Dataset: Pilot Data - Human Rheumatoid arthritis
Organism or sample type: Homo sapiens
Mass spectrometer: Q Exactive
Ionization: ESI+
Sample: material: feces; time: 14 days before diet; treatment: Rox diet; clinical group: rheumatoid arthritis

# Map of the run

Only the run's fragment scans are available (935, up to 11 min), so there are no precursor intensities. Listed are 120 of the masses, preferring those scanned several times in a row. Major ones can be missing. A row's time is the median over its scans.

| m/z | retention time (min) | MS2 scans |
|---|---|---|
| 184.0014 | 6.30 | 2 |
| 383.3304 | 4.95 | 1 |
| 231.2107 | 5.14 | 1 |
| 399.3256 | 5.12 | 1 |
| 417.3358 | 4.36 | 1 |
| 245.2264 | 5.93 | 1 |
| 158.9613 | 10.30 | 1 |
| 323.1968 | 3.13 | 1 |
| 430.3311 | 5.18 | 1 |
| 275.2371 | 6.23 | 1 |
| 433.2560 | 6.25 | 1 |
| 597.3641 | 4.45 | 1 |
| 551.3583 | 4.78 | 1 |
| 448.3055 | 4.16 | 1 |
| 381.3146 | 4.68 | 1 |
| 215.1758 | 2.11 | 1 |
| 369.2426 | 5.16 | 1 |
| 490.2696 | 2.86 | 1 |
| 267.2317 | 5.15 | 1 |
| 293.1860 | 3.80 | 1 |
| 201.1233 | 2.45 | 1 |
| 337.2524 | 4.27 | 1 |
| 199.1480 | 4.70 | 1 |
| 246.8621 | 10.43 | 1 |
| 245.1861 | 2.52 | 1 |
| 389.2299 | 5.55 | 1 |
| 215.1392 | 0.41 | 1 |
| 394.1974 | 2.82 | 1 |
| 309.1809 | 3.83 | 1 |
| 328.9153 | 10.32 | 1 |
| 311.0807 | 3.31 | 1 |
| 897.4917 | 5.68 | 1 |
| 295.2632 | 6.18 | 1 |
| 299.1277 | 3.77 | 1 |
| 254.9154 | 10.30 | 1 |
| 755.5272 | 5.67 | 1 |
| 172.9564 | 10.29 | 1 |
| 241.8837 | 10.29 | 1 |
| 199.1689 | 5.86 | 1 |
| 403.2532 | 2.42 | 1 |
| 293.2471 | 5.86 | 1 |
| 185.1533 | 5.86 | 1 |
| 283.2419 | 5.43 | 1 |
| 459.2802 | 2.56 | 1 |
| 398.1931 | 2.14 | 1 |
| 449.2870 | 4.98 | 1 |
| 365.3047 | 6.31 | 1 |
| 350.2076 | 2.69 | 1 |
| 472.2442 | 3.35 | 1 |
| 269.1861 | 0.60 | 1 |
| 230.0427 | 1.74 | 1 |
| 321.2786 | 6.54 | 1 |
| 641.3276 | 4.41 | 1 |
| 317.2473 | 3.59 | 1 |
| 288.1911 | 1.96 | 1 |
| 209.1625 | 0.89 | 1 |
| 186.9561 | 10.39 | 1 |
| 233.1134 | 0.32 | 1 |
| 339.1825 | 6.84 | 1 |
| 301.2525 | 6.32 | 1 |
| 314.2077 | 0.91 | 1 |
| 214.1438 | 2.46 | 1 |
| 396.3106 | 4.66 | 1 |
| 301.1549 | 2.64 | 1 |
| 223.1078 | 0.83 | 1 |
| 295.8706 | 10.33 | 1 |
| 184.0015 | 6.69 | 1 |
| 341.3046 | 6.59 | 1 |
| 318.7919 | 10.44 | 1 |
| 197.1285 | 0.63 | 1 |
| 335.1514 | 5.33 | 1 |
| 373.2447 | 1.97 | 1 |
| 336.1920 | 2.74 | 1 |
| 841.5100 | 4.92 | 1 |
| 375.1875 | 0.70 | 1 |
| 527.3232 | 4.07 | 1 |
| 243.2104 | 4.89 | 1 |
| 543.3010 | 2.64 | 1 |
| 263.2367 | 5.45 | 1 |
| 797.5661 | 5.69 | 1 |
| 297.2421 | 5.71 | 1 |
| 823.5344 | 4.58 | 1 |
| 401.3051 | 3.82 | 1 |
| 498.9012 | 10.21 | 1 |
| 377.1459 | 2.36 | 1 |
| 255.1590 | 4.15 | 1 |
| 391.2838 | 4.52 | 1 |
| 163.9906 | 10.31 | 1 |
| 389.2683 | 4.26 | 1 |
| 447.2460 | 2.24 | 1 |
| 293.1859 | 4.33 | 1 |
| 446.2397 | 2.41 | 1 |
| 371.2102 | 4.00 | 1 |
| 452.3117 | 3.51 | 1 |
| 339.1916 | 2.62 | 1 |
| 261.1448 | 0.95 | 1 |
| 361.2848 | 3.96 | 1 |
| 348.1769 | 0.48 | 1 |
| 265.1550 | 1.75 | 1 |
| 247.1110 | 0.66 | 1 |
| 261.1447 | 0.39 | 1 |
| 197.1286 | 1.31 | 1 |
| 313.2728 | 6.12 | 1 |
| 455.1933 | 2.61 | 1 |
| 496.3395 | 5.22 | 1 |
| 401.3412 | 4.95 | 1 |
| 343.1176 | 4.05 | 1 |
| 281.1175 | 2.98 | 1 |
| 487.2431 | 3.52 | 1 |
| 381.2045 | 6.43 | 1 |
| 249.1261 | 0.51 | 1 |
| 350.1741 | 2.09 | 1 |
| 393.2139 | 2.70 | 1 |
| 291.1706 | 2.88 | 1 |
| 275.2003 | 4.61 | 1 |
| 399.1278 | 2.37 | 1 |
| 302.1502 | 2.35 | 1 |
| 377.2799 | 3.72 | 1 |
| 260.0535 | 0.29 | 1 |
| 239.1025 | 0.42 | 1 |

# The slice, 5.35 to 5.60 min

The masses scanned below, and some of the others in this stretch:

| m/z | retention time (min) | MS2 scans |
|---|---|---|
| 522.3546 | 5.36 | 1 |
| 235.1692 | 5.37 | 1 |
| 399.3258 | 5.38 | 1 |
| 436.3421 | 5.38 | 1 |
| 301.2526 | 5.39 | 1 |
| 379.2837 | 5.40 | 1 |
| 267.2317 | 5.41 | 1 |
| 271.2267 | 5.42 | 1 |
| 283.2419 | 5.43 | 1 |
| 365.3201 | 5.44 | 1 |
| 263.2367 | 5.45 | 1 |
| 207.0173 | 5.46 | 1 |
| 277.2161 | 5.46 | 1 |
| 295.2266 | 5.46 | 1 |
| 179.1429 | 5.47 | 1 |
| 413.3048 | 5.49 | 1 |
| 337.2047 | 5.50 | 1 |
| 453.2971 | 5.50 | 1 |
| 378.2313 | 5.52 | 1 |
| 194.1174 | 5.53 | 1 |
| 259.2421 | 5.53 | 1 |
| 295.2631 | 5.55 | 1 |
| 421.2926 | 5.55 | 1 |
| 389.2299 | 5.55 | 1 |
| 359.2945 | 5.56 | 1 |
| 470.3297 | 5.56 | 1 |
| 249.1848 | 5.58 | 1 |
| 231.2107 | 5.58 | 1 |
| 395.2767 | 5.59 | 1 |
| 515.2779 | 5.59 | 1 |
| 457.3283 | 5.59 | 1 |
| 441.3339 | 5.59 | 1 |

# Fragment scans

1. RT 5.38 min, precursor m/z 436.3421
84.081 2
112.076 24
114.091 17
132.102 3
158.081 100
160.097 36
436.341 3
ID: Ion formula probably C26H46NO4+.
Fragment ions:
  112.076 = C6H10NO+
  114.091 = C6H12NO+
  158.081 = C7H12NO3+
  160.097 = C7H14NO3+
  436.341 = C26H46NO4+ precursor

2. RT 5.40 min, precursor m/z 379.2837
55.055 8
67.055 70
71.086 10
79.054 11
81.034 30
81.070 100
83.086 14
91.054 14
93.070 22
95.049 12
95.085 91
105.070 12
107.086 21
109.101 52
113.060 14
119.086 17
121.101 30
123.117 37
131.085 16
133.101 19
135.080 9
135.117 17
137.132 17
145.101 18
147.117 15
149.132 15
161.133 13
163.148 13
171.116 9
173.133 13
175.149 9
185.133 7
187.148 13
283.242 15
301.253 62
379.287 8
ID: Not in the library, but it fragments like MG 18:3 offset by +26.0157 = +C2H2. 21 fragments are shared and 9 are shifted. Formula C23H38O4, [M+H]+. Treat the relationship as a lead only.
Fragment ions:
  55.055 = C4H7+
  67.055 = C5H7+
  79.054 = C6H7+
  81.070 = C6H9+
  83.086 = C6H11+
  91.054 = C7H7+
  93.070 = C7H9+
  95.085 = C7H11+
  105.070 = C8H9+
  107.086 = C8H11+
  109.101 = C8H13+
  119.086 = C9H11+
  121.101 = C9H13+
  123.117 = C9H15+
  131.085 = C10H11+
  133.101 = C10H13+
  135.117 = C10H15+
  137.132 = C10H17+
  145.101 = C11H13+
  147.117 = C11H15+
  149.132 = C11H17+
  161.133 = C12H17+
  163.148 = C12H19+
  171.116 = C13H15+
  173.133 = C13H17+
  175.149 = C13H19+
  185.133 = C14H17+
  187.148 = C14H19+ loss of C9H20O4
  379.287 = C23H39O4+ precursor

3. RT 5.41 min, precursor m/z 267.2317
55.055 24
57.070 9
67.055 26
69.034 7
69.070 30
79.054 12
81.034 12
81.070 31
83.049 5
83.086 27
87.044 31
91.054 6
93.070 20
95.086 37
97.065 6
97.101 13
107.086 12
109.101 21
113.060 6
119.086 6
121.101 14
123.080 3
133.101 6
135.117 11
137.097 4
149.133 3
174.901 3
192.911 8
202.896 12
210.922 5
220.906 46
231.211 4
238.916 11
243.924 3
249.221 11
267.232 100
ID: Ion formula C17H31O2+; adduct and structure open. A better scan would help confirm this.
Fragment ions:
  55.055 = C4H7+
  57.070 = C4H9+
  67.055 = C5H7+
  69.034 = C4H5O+ loss of C13H26O
  69.070 = C5H9+ loss of C12H22O2
  79.054 = C6H7+ loss of C11H24O2
  81.034 = C5H5O+ loss of C12H26O
  81.070 = C6H9+ loss of C11H22O2
  83.049 = C5H7O+ loss of C12H24O
  83.086 = C6H11+ loss of C11H20O2
  87.044 = C4H7O2+ loss of C13H24
  91.054 = C7H7+
  93.070 = C7H9+ loss of C10H22O2
  95.086 = C7H11+ loss of C10H20O2
  97.065 = C6H9O+ loss of C11H22O
  97.101 = C7H13+ loss of C10H18O2
  107.086 = C8H11+ loss of C9H20O2
  109.101 = C8H13+ loss of C9H18O2
  113.060 = C6H9O2+ loss of C11H22
  119.086 = C9H11+
  121.101 = C9H13+ loss of C8H18O2
  123.080 = C8H11O+ loss of C9H20O
  133.101 = C10H13+
  135.117 = C10H15+ loss of C7H16O2
  137.097 = C9H13O+ loss of C8H18O
  149.133 = C11H17+ loss of C6H14O2
  231.211 = C17H27+ loss of 2 H2O
  249.221 = C17H29O+ loss of H2O
  267.232 = C17H31O2+ precursor

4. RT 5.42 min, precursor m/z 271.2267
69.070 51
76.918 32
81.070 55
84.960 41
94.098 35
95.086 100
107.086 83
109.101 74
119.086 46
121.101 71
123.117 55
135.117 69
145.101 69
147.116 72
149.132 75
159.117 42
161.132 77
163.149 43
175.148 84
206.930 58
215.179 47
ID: Ion formula probably C16H31O3+.
Fragment ions:
  69.070 = C5H9+
  81.070 = C6H9+ loss of C10H22O3
  95.086 = C7H11+ loss of C9H20O3
  107.086 = C8H11+
  109.101 = C8H13+ loss of C8H18O3
  119.086 = C9H11+
  121.101 = C9H13+
  123.117 = C9H15+ loss of C7H16O3
  135.117 = C10H15+
  145.101 = C11H13+
  147.116 = C11H15+
  149.132 = C11H17+
  175.148 = C13H19+

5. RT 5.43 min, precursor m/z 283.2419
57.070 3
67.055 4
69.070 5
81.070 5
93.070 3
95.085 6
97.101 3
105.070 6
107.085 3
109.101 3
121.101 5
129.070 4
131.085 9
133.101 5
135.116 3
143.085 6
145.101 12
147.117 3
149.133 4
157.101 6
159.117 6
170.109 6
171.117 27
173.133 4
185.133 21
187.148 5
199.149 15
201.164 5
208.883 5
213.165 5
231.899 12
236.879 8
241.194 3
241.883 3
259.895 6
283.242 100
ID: Ion formula C21H31+; adduct and structure open.
Fragment ions:
  57.070 = C4H9+
  67.055 = C5H7+
  69.070 = C5H9+
  81.070 = C6H9+
  93.070 = C7H9+ loss of C14H22
  95.085 = C7H11+ loss of C14H20
  97.101 = C7H13+ loss of C14H18
  105.070 = C8H9+ loss of C13H22
  107.085 = C8H11+ loss of C13H20
  109.101 = C8H13+ loss of C13H18
  121.101 = C9H13+ loss of C12H18
  129.070 = C10H9+ loss of C11H22
  131.085 = C10H11+ loss of C11H20
  133.101 = C10H13+ loss of C11H18
  135.116 = C10H15+ loss of C11H16
  143.085 = C11H11+ loss of C10H20
  145.101 = C11H13+ loss of C10H18
  147.117 = C11H15+ loss of C10H16
  149.133 = C11H17+ loss of C10H14
  157.101 = C12H13+ loss of C9H18
  159.117 = C12H15+ loss of C9H16
  170.109 = C13H14+•
  171.117 = C13H15+ loss of C8H16
  173.133 = C13H17+ loss of C8H14
  185.133 = C14H17+ loss of C7H14
  187.148 = C14H19+ loss of C7H12
  199.149 = C15H19+ loss of C6H12
  201.164 = C15H21+ loss of C6H10
  213.165 = C16H21+ loss of C5H10
  241.194 = C18H25+ loss of C3H6
  283.242 = C21H31+ precursor

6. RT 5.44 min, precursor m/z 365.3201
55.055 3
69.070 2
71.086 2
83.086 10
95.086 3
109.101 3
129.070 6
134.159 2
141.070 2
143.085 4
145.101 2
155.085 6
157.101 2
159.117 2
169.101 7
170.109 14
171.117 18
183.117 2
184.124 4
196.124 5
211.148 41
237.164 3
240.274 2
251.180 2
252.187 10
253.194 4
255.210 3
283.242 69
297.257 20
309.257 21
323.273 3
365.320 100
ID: Ion formula probably C27H41+.
Ranked candidates:
  Cc1cc2c(c3c1C(C(C)CCCC(C)C)CC3)CCC1CC(O)CCC21C as [M+H-H2O]+ 9%
  Cc1c2c(cc3c1CCC1(C)C3CCC1C(C)CCCC(C)C)C=CCC2 as [M+H]+ 5%
  none of these 86%
Fragment ions:
  83.086 = C6H11+
  95.086 = C7H11+
  109.101 = C8H13+
  129.070 = C10H9+
  143.085 = C11H11+
  155.085 = C12H11+
  169.101 = C13H13+ loss of C14H28
  170.109 = C13H14+•
  171.117 = C13H15+ loss of C14H26
  211.148 = C16H19+ loss of C11H22
  252.187 = C19H24+•
  253.194 = C19H25+ loss of C8H16
  255.210 = C19H27+ loss of C8H14
  283.242 = C21H31+ loss of C6H10
  297.257 = C22H33+ loss of C5H8
  309.257 = C23H33+ loss of C4H8
  323.273 = C24H35+ loss of C3H6
  365.320 = C27H41+ precursor

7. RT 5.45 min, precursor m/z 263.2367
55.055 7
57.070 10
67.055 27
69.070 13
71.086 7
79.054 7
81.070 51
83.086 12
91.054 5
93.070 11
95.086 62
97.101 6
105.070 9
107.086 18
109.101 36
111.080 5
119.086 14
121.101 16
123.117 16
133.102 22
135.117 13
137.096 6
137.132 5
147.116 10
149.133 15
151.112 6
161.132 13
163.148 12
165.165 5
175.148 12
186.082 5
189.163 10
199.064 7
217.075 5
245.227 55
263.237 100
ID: Ion formula C18H31O+; adduct and structure open.
Fragment ions:
  55.055 = C4H7+
  57.070 = C4H9+
  67.055 = C5H7+ loss of C13H24O
  69.070 = C5H9+ loss of C13H22O
  71.086 = C5H11+ loss of C13H20O
  79.054 = C6H7+ loss of C12H24O
  81.070 = C6H9+ loss of C12H22O
  83.086 = C6H11+ loss of C12H20O
  91.054 = C7H7+ loss of C11H24O
  93.070 = C7H9+ loss of C11H22O
  95.086 = C7H11+ loss of C11H20O
  97.101 = C7H13+ loss of C11H18O
  105.070 = C8H9+ loss of C10H22O
  107.086 = C8H11+ loss of C10H20O
  109.101 = C8H13+ loss of C10H18O
  111.080 = C7H11O+ loss of C11H20
  119.086 = C9H11+ loss of C9H20O
  121.101 = C9H13+ loss of C9H18O
  123.117 = C9H15+ loss of C9H16O
  133.102 = C10H13+ loss of C8H18O
  135.117 = C10H15+ loss of C8H16O
  137.096 = C9H13O+ loss of C9H18
  137.132 = C10H17+ loss of C8H14O
  147.116 = C11H15+ loss of C7H16O
  149.133 = C11H17+ loss of C7H14O
  151.112 = C10H15O+ loss of C8H16
  161.132 = C12H17+ loss of C6H14O
  163.148 = C12H19+ loss of C6H12O
  165.165 = C12H21+ loss of C6H10O
  175.148 = C13H19+ loss of C5H12O
  189.163 = C14H21+ loss of C4H10O
  245.227 = C18H29+ loss of H2O
  263.237 = C18H31O+ precursor

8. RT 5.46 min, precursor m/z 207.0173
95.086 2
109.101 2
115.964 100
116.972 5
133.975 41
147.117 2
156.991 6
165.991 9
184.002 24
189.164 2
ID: Reads as inorganic or metal-containing ion. A better scan would help confirm this.

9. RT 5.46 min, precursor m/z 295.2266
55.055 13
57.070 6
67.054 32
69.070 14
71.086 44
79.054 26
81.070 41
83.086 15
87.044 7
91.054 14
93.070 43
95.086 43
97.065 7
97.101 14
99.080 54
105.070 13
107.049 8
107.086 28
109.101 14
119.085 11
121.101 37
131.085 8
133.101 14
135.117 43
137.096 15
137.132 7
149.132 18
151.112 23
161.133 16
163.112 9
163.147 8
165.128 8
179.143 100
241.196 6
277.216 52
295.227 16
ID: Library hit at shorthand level: FA 18:3;O | C18H30O3 | [M+H]+.
Fragment ions:
  55.055 = C4H7+
  67.054 = C5H7+
  69.070 = C5H9+
  71.086 = C5H11+
  79.054 = C6H7+
  81.070 = C6H9+
  83.086 = C6H11+
  91.054 = C7H7+
  93.070 = C7H9+
  95.086 = C7H11+
  97.065 = C6H9O+ loss of C12H22O2
  97.101 = C7H13+ loss of C11H18O3
  99.080 = C6H11O+ loss of C12H20O2
  105.070 = C8H9+ loss of C10H22O3
  107.049 = C7H7O+ loss of C11H24O2
  107.086 = C8H11+ loss of C10H20O3
  109.101 = C8H13+ loss of C10H18O3
  119.085 = C9H11+ loss of C9H20O3
  121.101 = C9H13+ loss of C9H18O3
  131.085 = C10H11+
  133.101 = C10H13+ loss of C8H18O3
  135.117 = C10H15+ loss of C8H16O3
  137.096 = C9H13O+ loss of C9H18O2
  149.132 = C11H17+ loss of C7H14O3
  151.112 = C10H15O+ loss of C8H16O2
  161.133 = C12H17+ loss of C6H14O3
  163.112 = C11H15O+ loss of C7H16O2
  163.147 = C12H19+ loss of C6H12O3
  179.143 = C12H19O+ loss of C6H12O2
  241.196 = C18H25+ loss of 3 H2O
  277.216 = C18H29O2+ loss of H2O
  295.227 = C18H31O3+ precursor

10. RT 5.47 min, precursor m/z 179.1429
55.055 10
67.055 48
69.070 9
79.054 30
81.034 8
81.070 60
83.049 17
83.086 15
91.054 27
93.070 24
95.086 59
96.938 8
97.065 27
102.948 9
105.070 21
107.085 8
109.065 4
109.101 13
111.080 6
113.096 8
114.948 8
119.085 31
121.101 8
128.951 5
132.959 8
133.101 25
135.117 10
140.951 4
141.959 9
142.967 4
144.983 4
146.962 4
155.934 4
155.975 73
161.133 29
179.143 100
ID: Ion formula C12H19O+; adduct and structure open.
Fragment ions:
  55.055 = C4H7+ loss of C8H12O
  67.055 = C5H7+ loss of C7H12O
  69.070 = C5H9+ loss of C7H10O
  79.054 = C6H7+ loss of C6H12O
  81.034 = C5H5O+ loss of C7H14
  81.070 = C6H9+ loss of C6H10O
  83.049 = C5H7O+ loss of C7H12
  83.086 = C6H11+ loss of C6H8O
  91.054 = C7H7+ loss of C5H12O
  93.070 = C7H9+ loss of C5H10O
  95.086 = C7H11+ loss of C5H8O
  97.065 = C6H9O+ loss of C6H10
  105.070 = C8H9+ loss of C4H10O
  107.085 = C8H11+ loss of C4H8O
  109.065 = C7H9O+ loss of C5H10
  109.101 = C8H13+ loss of C4H6O
  111.080 = C7H11O+ loss of C5H8
  113.096 = C7H13O+ loss of C5H6
  119.085 = C9H11+ loss of C3H8O
  121.101 = C9H13+ loss of C3H6O
  133.101 = C10H13+ loss of C2H6O
  135.117 = C10H15+ loss of C2H4O
  161.133 = C12H17+ loss of H2O
  179.143 = C12H19O+ precursor

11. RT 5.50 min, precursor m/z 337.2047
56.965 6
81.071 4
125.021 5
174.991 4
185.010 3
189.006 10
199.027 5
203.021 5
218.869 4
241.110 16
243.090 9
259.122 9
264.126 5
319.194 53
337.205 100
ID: Neutral losses: H2O to 319.194. Low-mass fragments fit 81.071 C6H9+. Tentative formulas, best first: C19H30ClN2O+ 0.17.

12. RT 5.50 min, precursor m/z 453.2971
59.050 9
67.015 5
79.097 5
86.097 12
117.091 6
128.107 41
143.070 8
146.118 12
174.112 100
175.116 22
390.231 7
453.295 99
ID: Low-mass fragments fit 146.118 C7H16NO2+, 143.070 C7H11O3+, 128.107 C7H14NO+, 117.091 C6H13O2+, 86.097 C5H12N+, 59.050 C3H7O+.

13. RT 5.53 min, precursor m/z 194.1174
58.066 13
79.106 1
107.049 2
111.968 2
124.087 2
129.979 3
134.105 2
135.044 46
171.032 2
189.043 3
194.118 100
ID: [M]+ of C11H16NO2; best candidate, uncertain: (4-carboxyphenyl)methyl-trimethylazanium, C[N+](C)(C)Cc1ccc(C(=O)O)cc1.
Ranked candidates for C11H16NO2 [M]+:
  (4-carboxyphenyl)methyl-trimethylazanium, C[N+](C)(C)Cc1ccc(C(=O)O)cc1 58%
  (3-carboxyphenyl)methyl-trimethylazanium, C[N+](C)(C)Cc1cccc(C(=O)O)c1 6%
  none of these 36%
Fragment ions:
  58.066 = C3H8N+ loss of C8H8O2
  107.049 = C7H7O+ loss of C4H9NO
  135.044 = C8H7O2+ loss of C3H9N
  194.118 = C11H16NO2+ precursor

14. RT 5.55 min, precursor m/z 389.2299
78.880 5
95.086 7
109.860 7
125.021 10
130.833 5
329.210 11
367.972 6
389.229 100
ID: Ion formula C21H34NaO5+; adduct and structure open.
Fragment ions:
  95.086 = C7H11+
  125.021 = C4H6NaO3+
  329.210 = C19H30NaO3+ loss of C2H4O2
  389.229 = C21H34NaO5+ precursor

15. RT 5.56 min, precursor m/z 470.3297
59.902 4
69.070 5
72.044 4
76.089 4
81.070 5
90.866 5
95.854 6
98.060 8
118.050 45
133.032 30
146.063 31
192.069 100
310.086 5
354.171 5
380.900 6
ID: Ion formula probably C26H48NO4S+.
Fragment ions:
  69.070 = C5H9+
  72.044 = C3H6NO+
  81.070 = C6H9+
  98.060 = C5H8NO+
  118.050 = C4H8NO3+
  133.032 = C5H9O2S+
  146.063 = C6H12NOS+
  192.069 = C7H14NO3S+

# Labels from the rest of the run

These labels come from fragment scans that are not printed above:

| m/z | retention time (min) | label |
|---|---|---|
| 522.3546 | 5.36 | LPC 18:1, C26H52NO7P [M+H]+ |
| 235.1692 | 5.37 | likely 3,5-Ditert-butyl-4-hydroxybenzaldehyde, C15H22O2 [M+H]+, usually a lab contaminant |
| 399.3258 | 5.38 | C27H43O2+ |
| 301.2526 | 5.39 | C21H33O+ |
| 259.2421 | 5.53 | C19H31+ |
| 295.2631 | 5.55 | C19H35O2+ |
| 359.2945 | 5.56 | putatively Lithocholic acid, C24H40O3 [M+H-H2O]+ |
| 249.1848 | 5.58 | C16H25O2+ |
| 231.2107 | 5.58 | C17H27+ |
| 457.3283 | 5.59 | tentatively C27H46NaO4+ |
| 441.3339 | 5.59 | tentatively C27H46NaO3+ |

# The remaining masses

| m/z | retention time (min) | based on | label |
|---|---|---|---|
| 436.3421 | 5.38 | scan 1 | tentatively C26H46NO4+ |
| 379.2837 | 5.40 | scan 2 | probably C23H38O4 [M+H]+ |
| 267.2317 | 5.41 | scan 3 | probably C17H31O2+ |
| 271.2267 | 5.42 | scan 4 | tentatively C16H31O3+ |
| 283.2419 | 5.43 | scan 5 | C21H31+ |
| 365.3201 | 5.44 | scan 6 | tentatively C27H41+ |
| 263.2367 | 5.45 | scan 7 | C18H31O+ |
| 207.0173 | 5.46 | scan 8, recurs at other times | probably an inorganic or metal-containing ion (perhaps background, or a peak's tail) |
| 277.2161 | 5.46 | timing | probably [M+H-H2O]+ of the molecule that gives 295.2266 (putatively FA 18:3;O) |
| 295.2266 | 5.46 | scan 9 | putatively FA 18:3;O, C18H30O3 [M+H]+ |
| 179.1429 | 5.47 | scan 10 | C12H19O+ |
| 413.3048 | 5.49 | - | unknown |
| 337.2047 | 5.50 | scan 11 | unknown |
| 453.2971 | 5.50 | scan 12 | unknown |
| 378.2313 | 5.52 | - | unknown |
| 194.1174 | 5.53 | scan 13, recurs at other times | tentatively (4-carboxyphenyl)methyl-trimethylazanium, C11H16NO2 [M]+, usually a lab contaminant (perhaps background, or a peak's tail) |
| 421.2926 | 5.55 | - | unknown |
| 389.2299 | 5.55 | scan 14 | C21H34NaO5+ |
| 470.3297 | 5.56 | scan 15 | tentatively C26H48NO4S+ |
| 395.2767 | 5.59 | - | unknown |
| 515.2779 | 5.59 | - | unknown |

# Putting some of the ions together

- At 5.46 min, 2 masses probably come from one molecule, putatively FA 18:3;O (C18H30O3): 295.2266 [M+H]+ and 277.2161 [M+H-H2O]+.